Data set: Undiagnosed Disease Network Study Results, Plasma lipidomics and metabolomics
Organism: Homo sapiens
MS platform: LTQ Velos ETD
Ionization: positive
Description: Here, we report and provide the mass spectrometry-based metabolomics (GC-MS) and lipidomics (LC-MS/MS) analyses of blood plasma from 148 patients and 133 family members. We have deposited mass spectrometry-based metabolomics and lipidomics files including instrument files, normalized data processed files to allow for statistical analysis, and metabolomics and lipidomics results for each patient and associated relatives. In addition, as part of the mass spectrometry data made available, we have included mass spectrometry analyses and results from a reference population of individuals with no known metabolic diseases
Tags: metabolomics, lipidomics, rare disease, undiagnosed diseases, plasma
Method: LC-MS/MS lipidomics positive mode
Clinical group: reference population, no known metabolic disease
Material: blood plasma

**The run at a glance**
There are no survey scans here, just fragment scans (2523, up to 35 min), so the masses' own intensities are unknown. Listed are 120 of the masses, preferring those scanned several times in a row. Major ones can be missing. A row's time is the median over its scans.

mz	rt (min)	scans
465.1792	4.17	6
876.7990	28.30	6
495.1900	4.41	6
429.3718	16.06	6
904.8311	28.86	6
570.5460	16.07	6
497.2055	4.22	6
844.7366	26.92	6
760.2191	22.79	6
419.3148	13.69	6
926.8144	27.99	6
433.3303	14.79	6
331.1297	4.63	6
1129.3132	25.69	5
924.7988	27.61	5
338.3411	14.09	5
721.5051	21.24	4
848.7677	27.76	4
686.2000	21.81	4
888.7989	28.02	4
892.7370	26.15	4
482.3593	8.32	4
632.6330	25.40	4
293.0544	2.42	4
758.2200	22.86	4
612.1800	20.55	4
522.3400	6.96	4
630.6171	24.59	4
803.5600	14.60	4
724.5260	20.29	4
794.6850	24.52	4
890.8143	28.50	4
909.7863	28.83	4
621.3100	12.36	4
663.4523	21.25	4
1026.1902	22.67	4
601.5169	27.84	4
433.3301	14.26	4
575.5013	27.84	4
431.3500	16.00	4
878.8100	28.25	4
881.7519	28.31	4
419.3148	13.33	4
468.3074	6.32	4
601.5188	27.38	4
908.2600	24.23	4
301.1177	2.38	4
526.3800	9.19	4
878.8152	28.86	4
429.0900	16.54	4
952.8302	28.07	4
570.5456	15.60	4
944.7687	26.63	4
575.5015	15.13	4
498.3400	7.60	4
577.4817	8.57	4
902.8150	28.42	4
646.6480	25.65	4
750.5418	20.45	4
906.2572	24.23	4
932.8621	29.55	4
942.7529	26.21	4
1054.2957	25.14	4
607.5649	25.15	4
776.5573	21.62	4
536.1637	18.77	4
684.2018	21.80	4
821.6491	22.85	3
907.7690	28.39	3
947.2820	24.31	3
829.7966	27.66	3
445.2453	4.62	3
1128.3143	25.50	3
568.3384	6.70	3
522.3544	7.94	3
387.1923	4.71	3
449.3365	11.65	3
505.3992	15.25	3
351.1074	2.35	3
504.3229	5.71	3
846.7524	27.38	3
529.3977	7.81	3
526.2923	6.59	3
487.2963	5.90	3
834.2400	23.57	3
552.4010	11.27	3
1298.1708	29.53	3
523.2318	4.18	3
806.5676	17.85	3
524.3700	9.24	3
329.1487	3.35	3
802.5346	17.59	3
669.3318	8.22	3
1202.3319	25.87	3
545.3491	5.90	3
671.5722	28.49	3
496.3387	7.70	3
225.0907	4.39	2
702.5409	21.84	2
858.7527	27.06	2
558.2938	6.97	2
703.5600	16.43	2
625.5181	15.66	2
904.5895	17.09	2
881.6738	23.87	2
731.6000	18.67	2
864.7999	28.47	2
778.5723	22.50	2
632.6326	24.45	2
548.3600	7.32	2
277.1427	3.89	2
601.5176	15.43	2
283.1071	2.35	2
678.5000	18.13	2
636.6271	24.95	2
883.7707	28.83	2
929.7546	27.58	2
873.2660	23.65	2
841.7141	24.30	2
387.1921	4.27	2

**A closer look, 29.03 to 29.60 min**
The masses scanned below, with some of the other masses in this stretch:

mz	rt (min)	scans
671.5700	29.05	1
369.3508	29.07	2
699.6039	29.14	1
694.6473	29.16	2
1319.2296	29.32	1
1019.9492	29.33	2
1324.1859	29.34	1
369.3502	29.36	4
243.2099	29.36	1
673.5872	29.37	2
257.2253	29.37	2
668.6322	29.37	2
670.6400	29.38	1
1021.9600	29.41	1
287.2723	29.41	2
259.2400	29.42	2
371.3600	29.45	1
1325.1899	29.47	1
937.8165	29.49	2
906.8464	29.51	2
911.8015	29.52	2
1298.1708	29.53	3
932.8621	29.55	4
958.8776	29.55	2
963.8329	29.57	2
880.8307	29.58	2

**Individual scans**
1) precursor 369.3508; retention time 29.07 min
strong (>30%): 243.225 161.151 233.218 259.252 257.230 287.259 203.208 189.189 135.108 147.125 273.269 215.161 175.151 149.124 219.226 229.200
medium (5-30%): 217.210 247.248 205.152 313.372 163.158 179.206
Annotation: Ion formula probably C27H45+. A better scan would help confirm this. Much of the strong signal is not assigned to this ion.

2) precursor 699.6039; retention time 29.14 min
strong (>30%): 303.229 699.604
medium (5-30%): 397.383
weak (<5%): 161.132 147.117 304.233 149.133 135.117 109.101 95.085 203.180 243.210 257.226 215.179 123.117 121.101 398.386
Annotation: Likely SE 29:1/18:2, CCCCCC=CCC=CCCCCCCCC(=O)OC1CCC2(C)C(=CCC3C2CCC2(C)C(C(C)CCC(CC)C(C)C)CCC32)C1 or a close isomer (C47H80O2, [M+Na]+). Class: Steroids and steroid derivatives.
Peak formulas, by exact mass: 699.604: C47H80NaO2+ precursor; 397.383: C29H49+; 303.229: C18H32NaO2+; 161.132: C12H17+; 147.117: C11H15+

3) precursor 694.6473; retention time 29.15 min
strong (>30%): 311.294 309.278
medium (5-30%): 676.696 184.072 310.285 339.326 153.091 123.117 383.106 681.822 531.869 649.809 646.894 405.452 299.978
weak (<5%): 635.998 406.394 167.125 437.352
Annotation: Comes out with scan 2, and together they fit one molecule, C47H80O2, as [M+Na]+ there and [M+NH4]+ here. Likely SE 29:1/18:2, CCCCCC=CCC=CCCCCCCCC(=O)OC1CCC2(C)C(=CCC3C2CCC2(C)C(C(C)CCC(CC)C(C)C)CCC32)C1 or a close isomer (C47H80O2, [M+NH4]+). A better scan would help confirm this.
Peak formulas, by exact mass: 339.326: C22H43O2+; 311.294: C20H39O2+; 309.278: C20H37O2+; 153.091: C9H13O2+; 123.117: C9H15+
Ranked candidates for C47H80O2 [M+NH4]+: SE 29:1/18:2, CCCCCC=CCC=CCCCCCCCC(=O)OC1CCC2(C)C(=CCC3C2CCC2(C)C(C(C)CCC(CC)C(C)C)CCC32)C1 (15%); none of these (85%)

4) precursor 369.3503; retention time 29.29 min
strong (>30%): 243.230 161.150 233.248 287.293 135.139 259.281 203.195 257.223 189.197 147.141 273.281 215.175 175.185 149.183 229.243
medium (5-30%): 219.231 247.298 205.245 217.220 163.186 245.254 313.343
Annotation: Ion formula C27H45+; adduct and structure open. A better scan would help confirm this. Much of the strong signal is not assigned to this ion.

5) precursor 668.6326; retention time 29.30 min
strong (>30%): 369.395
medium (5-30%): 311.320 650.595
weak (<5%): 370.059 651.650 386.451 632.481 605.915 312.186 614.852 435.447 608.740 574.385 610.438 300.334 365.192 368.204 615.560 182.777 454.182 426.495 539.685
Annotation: Ion formula probably C45H82NO2+. A better scan would help confirm this.

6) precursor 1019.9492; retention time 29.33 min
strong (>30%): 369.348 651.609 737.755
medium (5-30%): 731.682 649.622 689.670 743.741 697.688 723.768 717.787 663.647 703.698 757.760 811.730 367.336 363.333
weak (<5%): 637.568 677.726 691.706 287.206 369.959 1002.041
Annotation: Ion formula probably C72H123O2+. A better scan would help confirm this.

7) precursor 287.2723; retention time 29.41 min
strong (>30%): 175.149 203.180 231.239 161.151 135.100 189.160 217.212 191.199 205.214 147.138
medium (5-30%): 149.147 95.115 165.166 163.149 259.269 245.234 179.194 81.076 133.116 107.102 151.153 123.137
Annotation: Ion formula C21H35+; adduct and structure open. A better scan would help confirm this. Much of the strong signal is not assigned to this ion.

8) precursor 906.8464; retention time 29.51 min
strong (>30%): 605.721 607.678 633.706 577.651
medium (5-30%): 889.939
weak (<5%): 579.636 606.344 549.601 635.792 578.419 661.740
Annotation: Ion formula probably C57H112NO6+.

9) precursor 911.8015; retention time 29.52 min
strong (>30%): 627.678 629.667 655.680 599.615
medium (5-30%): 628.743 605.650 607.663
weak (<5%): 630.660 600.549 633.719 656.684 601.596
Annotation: Ion formula C57H108NaO6+; adduct and structure open. A better scan would help confirm this.

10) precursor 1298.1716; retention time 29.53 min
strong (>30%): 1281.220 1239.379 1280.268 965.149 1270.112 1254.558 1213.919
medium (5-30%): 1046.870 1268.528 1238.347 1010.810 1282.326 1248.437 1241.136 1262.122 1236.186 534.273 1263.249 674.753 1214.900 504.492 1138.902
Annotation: Ion formula C90H153O4+; adduct and structure open. This ion alone may not settle the call.

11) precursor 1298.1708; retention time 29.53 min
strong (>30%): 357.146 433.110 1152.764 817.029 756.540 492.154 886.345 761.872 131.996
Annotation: Ion formula probably C90H153O4+. This ion alone may not settle the call.

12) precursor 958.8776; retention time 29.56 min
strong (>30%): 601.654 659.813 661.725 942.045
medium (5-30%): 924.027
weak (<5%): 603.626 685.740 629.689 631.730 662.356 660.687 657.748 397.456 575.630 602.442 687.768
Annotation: Ion formula probably C61H116NO6+.

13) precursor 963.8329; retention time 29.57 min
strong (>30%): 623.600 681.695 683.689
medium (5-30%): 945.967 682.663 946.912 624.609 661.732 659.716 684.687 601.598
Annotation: Ion formula C61H112NaO6+; adduct and structure open. A better scan would help confirm this.

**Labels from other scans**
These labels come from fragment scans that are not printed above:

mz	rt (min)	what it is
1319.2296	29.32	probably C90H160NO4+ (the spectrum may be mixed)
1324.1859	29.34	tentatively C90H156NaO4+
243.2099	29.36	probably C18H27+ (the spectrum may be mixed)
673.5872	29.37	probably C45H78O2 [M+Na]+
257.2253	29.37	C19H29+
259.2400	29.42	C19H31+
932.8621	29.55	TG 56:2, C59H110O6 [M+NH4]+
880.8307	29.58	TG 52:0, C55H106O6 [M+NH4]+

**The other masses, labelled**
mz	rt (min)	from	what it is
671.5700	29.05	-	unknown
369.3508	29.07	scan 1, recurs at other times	tentatively C27H45+ (the spectrum may be mixed) (perhaps background, or a peak's tail)
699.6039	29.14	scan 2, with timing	probably [M+Na]+ of the molecule that gives 694.6473 (likely SE 29:1/18:2 or an isomer)
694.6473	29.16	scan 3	likely SE 29:1/18:2 or an isomer, C47H80O2 [M+NH4]+
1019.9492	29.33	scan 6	tentatively C72H123O2+
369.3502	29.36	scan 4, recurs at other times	probably C27H45+ (the spectrum may be mixed) (perhaps background, or a peak's tail)
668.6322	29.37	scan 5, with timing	probably [M+NH4]+ of the molecule that gives 673.5872 (C45H78O2)
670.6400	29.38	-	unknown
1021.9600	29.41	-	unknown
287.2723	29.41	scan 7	probably C21H35+ (the spectrum may be mixed)
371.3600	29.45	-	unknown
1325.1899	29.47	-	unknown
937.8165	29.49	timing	probably [M+Na]+ of the molecule that gives 932.8621 (TG 56:2)
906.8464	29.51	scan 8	tentatively C57H112NO6+
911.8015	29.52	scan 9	probably C57H108NaO6+
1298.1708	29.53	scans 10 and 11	probably C90H153O4+
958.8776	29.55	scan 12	tentatively C61H116NO6+
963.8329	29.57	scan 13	probably C61H112NaO6+

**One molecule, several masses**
- At 29.16 min, 2 masses probably come from one molecule, likely SE 29:1/18:2 or an isomer (C47H80O2): 694.6473 [M+NH4]+ and 699.6039 [M+Na]+.
- At 29.37 min, 2 masses probably come from one molecule, C45H78O2: 673.5872 [M+Na]+ and 668.6322 [M+NH4]+.
- At 29.55 min, 2 masses probably come from one molecule, TG 56:2 (C59H110O6): 932.8621 [M+NH4]+ and 937.8165 [M+Na]+.